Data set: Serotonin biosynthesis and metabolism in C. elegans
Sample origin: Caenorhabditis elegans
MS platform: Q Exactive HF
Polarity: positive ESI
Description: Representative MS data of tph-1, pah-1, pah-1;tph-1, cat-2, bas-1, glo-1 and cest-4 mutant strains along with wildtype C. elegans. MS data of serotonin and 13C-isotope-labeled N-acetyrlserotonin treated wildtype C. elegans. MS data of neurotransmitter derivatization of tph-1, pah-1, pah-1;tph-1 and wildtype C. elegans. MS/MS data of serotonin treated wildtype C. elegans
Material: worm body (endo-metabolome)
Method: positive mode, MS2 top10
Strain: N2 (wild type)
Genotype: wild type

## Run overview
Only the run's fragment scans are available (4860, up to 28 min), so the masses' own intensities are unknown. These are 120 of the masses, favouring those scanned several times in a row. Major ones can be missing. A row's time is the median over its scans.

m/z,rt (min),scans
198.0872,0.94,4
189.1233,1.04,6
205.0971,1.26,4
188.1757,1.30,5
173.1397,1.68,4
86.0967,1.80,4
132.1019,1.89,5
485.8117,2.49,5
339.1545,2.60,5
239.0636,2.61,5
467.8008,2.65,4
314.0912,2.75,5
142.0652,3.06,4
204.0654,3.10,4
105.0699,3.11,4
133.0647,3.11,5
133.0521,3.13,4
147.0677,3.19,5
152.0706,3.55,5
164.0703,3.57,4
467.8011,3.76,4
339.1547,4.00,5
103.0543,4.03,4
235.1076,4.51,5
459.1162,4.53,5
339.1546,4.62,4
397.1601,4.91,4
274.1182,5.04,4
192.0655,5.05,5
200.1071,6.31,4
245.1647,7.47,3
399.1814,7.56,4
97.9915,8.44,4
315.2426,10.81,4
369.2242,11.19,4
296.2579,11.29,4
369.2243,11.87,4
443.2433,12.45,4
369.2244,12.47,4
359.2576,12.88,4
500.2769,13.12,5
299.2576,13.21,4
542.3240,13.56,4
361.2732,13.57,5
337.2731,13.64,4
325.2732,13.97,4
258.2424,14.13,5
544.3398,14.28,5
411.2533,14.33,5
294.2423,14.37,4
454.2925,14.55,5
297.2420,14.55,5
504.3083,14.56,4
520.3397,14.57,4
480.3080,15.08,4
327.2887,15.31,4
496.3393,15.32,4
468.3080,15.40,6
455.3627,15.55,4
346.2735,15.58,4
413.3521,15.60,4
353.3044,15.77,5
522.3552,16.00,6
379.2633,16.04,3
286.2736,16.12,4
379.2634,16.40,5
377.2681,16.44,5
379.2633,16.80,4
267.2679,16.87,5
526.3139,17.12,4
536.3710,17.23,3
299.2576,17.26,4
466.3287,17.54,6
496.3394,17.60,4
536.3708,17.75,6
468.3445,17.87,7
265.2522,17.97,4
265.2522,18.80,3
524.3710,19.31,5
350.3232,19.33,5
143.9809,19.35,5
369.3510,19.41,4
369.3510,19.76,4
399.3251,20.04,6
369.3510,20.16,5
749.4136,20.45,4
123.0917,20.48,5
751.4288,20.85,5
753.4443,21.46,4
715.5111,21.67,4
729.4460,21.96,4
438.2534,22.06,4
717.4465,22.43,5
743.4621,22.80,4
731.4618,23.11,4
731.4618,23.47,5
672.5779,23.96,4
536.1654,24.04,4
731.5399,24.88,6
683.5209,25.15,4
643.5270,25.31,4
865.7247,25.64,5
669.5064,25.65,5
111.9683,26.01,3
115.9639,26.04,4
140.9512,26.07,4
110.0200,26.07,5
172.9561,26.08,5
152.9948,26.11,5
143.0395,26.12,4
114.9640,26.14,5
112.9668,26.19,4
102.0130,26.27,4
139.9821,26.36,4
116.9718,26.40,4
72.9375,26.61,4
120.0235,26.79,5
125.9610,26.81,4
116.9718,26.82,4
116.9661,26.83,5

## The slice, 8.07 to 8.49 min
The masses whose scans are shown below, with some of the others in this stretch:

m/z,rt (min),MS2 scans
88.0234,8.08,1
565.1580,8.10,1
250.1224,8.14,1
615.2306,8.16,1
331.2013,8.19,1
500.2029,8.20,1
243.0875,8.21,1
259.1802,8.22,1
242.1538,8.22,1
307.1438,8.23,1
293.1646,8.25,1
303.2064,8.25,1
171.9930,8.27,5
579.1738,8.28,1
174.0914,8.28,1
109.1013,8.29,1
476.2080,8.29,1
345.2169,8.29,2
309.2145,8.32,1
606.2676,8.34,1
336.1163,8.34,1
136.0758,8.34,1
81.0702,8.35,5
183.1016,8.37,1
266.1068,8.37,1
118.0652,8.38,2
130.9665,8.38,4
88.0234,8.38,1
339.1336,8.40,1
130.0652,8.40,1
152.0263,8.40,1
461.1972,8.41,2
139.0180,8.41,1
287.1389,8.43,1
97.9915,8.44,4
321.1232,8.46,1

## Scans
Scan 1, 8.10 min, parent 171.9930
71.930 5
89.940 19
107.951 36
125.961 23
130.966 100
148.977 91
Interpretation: Likely inorganic or metal-containing ion.

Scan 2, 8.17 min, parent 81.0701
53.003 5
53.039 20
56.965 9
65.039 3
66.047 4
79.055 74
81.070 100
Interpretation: Composition C6H9+; not identified further.

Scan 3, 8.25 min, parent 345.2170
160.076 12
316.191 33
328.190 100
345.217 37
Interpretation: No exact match. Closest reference: Piperine, O=C(C=CC=Cc1ccc2c(c1)OCO2)N1CCCCC1 ([M+NH4]+ 303.1703), shifted by +42.0470 (+C3H6). (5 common, 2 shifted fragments) So [M+NH4]+ of C20H25NO3. The formula is firmer than the structure.
Peak assignments:
- m/z 345.217 C20H29N2O3+ precursor
- m/z 328.190 C20H26NO3+
- m/z 316.191 C19H26NO3+
- m/z 160.076 C10H10NO+

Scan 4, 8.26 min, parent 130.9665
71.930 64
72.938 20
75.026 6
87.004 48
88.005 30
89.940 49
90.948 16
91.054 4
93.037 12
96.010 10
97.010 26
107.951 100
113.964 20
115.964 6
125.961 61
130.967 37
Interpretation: Likely iron adduct ion: FeC2H5NO2+.

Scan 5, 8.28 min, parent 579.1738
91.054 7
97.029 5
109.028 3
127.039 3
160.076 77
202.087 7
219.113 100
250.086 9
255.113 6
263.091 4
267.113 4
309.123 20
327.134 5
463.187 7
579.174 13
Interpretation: Fragments with one fitting formula: 91.054 C7H7+. Tentative formulas, best first: C27H32ClN2O10+, score 0.09.

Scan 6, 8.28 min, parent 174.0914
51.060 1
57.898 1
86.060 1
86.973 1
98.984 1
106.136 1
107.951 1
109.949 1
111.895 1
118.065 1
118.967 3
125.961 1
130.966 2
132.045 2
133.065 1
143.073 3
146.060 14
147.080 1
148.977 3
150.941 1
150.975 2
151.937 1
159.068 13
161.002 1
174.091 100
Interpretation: Likely formula C11H11NO ([M+H]+, ion C11H12NO+).
Peak assignments:
- m/z 174.091 C11H12NO+ precursor
- m/z 159.068 C10H9NO+•
- m/z 147.080 C10H11O+
- m/z 146.060 C9H8NO+
- m/z 143.073 C10H9N+•
- m/z 133.065 C9H9O+
- m/z 132.045 C8H6NO+
- m/z 118.065 C8H8N+
- m/z 86.060 C4H8NO+

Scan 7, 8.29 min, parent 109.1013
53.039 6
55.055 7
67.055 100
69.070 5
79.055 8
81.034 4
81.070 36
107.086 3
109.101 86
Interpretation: Composition C8H13+; not identified further.
Peak assignments:
- m/z 109.101 C8H13+ precursor
- m/z 81.070 C6H9+
- m/z 79.055 C6H7+
- m/z 69.070 C5H9+
- m/z 67.055 C5H7+
- m/z 55.055 C4H7+
- m/z 53.039 C4H5+

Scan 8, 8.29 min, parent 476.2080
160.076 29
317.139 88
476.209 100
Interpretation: Tentative formulas, best first: C28H30NO6+, score 0.11.

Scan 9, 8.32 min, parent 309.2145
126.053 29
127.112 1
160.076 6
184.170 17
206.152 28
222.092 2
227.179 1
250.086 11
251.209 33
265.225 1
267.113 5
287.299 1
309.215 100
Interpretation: Tentatively carboxymethyl-dimethyl-[3-(octanoylamino)propyl]azanium, CCCCCCCC(=O)NCCC[N+](C)(C)CC(=O)[O-] (C15H30N2O3, [M+Na]+).
Ranked candidates for C15H30N2O3 [M+Na]+:
- carboxymethyl-dimethyl-[3-(octanoylamino)propyl]azanium, CCCCCCCC(=O)NCCC[N+](C)(C)CC(=O)[O-], p=0.69
- something else, p=0.31
Peak assignments:
- m/z 309.215 C15H30N2NaO3+ precursor
- m/z 251.209 C13H28N2NaO+
- m/z 206.152 C11H21NNaO+
- m/z 184.170 C11H22NO+
- m/z 126.053 C4H9NNaO2+

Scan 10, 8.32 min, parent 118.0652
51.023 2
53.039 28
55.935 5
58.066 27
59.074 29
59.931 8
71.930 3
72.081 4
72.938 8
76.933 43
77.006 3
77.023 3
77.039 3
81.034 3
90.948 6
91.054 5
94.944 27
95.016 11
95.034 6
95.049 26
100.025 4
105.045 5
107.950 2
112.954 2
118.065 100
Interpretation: Composition C8H8N+; not identified further.

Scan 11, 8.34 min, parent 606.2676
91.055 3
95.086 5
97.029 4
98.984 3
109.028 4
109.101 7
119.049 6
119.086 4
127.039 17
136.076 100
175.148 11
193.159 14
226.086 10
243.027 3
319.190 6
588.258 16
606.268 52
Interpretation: Best ion formula, uncertain: C33H37N5NaO5+.
Peak assignments:
- m/z 606.268 C33H37N5NaO5+ precursor
- m/z 588.258 C33H35N5NaO4+
- m/z 226.086 C14H12NO2+
- m/z 193.159 C13H21O+
- m/z 175.148 C13H19+
- m/z 136.076 C8H10NO+
- m/z 127.039 C6H7O3+
- m/z 119.049 C8H7O+
- m/z 109.101 C8H13+
- m/z 109.028 C6H5O2+
- m/z 97.029 C5H5O2+
- m/z 95.086 C7H11+

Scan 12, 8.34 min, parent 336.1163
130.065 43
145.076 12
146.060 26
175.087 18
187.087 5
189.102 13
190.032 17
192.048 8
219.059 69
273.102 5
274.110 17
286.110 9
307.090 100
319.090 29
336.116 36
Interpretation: Likely formula C19H17N3OS ([M+H]+, ion C19H18N3OS+).
Peak assignments:
- m/z 336.116 C19H18N3OS+ precursor
- m/z 319.090 C19H15N2OS+
- m/z 307.090 C18H15N2OS+
- m/z 274.110 C18H14N2O+•
- m/z 273.102 C18H13N2O+
- m/z 219.059 C11H11N2OS+
- m/z 192.048 C10H10NOS+
- m/z 190.032 C10H8NOS+
- m/z 189.102 C11H13N2O+
- m/z 187.087 C11H11N2O+
- m/z 175.087 C10H11N2O+
- m/z 146.060 C9H8NO+
- m/z 145.076 C9H9N2+
- m/z 130.065 C9H8N+

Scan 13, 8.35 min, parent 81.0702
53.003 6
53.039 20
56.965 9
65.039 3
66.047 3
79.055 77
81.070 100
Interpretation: Losses from the precursor: C2H4 to 53.039. Tentative formulas, best first: C6H9+, score 0.61. Assuming C6H9+: peaks explained: 65.039 C5H5+, 53.039 C4H5+.

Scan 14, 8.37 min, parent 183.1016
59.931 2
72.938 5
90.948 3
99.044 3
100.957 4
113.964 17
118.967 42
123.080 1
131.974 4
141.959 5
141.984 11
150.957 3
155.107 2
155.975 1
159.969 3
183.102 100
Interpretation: Best ion formula, uncertain: C10H15O3+. This spectrum alone may not be enough to confirm it.

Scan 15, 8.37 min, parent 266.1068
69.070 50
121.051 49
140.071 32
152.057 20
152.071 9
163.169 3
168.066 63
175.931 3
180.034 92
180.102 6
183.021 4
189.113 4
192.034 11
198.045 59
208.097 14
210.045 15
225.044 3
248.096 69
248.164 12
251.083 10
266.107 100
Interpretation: Likely formula C11H15N5OS ([M+H]+, ion C11H16N5OS+).
Ranked candidates for C11H15N5OS [M+H]+:
- CC(C)=CCNc1nc(S(C)=O)nc2nc[nH]c12 (in silico), p=0.21
- something else, p=0.79
Peak assignments:
- m/z 266.107 C11H16N5OS+ precursor
- m/z 251.083 C10H13N5OS+•
- m/z 248.096 C11H14N5S+
- m/z 210.045 C7H8N5OS+
- m/z 198.045 C6H8N5OS+
- m/z 192.034 C7H6N5S+
- m/z 189.113 C10H13N4+
- m/z 180.034 C6H6N5S+
- m/z 152.057 C5H6N5O+
- m/z 121.051 C5H5N4+
- m/z 69.070 C5H9+

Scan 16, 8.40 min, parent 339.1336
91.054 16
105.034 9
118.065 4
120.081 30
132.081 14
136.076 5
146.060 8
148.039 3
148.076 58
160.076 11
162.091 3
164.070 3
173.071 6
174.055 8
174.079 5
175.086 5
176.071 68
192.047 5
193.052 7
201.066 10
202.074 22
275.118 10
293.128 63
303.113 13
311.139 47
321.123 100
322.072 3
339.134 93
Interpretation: Likely formula C19H18N2O4 ([M+H]+, ion C19H19N2O4+).
Peak assignments:
- m/z 339.134 C19H19N2O4+ precursor
- m/z 321.123 C19H17N2O3+
- m/z 311.139 C18H19N2O3+
- m/z 303.113 C19H15N2O2+
- m/z 293.128 C18H17N2O2+
- m/z 275.118 C18H15N2O+
- m/z 202.074 C11H10N2O2+•
- m/z 201.066 C11H9N2O2+
- m/z 176.071 C10H10NO2+
- m/z 175.086 C10H11N2O+
- m/z 174.055 C10H8NO2+
- m/z 173.071 C10H9N2O+
- m/z 160.076 C10H10NO+
- m/z 148.076 C9H10NO+
- m/z 146.060 C9H8NO+
- m/z 136.076 C8H10NO+
- m/z 132.081 C9H10N+
- m/z 120.081 C8H10N+
- m/z 105.034 C7H5O+
- m/z 91.054 C7H7+

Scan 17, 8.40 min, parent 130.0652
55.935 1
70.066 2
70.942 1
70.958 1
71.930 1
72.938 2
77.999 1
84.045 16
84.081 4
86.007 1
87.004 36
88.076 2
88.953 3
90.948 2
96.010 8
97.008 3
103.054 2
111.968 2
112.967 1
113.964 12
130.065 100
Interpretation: Best ion formula, uncertain: C9H8N+. This spectrum alone may not be enough to confirm it.

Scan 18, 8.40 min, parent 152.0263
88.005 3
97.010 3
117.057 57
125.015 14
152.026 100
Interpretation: Likely formula C8H6ClN ([M+H]+, ion C8H7ClN+).
Ranked candidates for C8H6ClN [M+H]+:
- 6-chloro-1H-indole, Clc1ccc2cc[nH]c2c1, p=0.29
- 4-chloro-1H-cyclopenta[b]pyridine, Clc1cc[nH]c2cccc1-2, p=0.04
- 3-(4-chlorophenyl)-2H-azirine, Clc1ccc(C2=NC2)cc1, p=0.03
- something else, p=0.64
Peak assignments:
- m/z 152.026 C8H7ClN+ precursor
- m/z 125.015 C7H6Cl+
- m/z 117.057 C8H7N+•

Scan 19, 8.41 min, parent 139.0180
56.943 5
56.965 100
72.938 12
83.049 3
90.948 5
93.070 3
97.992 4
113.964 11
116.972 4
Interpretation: Likely inorganic or metal-containing ion.

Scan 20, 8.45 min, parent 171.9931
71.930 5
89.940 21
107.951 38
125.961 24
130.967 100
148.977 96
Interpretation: Likely inorganic or metal-containing ion.

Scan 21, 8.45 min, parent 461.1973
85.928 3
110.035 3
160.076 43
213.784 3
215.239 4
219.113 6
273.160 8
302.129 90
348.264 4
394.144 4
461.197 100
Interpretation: Tentative formulas, best first: C29H25N4O2+, score 0.29.

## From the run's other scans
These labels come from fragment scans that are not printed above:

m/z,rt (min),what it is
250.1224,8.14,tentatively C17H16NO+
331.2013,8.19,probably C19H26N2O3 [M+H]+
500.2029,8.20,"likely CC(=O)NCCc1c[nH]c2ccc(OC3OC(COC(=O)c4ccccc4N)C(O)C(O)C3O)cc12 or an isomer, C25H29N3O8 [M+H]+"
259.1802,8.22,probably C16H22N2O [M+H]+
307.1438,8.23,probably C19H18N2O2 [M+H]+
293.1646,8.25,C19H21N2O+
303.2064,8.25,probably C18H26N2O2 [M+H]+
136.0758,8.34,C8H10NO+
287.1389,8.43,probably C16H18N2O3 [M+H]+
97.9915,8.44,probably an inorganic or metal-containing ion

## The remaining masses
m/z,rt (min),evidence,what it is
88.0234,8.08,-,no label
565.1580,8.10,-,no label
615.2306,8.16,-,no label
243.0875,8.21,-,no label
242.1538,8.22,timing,probably [M+H-NH3]+ of the molecule that gives 259.1802 (C16H22N2O)
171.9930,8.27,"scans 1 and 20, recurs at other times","probably an inorganic or metal-containing ion (perhaps background, or a peak's tail)"
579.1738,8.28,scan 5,no label
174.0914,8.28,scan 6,probably C11H11NO [M+H]+
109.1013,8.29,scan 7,C8H13+
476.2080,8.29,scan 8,no label
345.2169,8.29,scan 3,probably C20H25NO3 [M+NH4]+
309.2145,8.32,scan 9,"tentatively carboxymethyl-dimethyl-[3-(octanoylamino)propyl]azanium, C15H30N2O3 [M+Na]+, usually a lab contaminant"
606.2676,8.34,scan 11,tentatively C33H37N5NaO5+
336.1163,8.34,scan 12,probably C19H17N3OS [M+H]+
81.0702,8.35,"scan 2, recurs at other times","probably C6H9+ (perhaps background, or a peak's tail)"
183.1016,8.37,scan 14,tentatively C10H15O3+
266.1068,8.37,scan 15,probably C11H15N5OS [M+H]+
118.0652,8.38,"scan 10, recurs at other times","probably C8H8N+ (perhaps background, or a peak's tail)"
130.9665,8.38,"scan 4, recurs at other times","probably an iron adduct ion (perhaps background, or a peak's tail)"
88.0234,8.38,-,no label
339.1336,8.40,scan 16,probably C19H18N2O4 [M+H]+
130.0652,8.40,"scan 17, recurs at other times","tentatively C9H8N+ (perhaps background, or a peak's tail)"
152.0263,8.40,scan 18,probably C8H6ClN [M+H]+
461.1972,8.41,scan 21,no label
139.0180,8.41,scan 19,probably an inorganic or metal-containing ion
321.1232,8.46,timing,probably [M+H-H2O]+ of the molecule that gives 339.1336 (C19H18N2O4)

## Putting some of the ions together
- At 8.22 min, 2 masses probably come from one molecule, C16H22N2O: 259.1802 [M+H]+ and 242.1538 [M+H-NH3]+.
- At 8.40 min, 2 masses probably come from one molecule, C19H18N2O4: 339.1336 [M+H]+ and 321.1232 [M+H-H2O]+.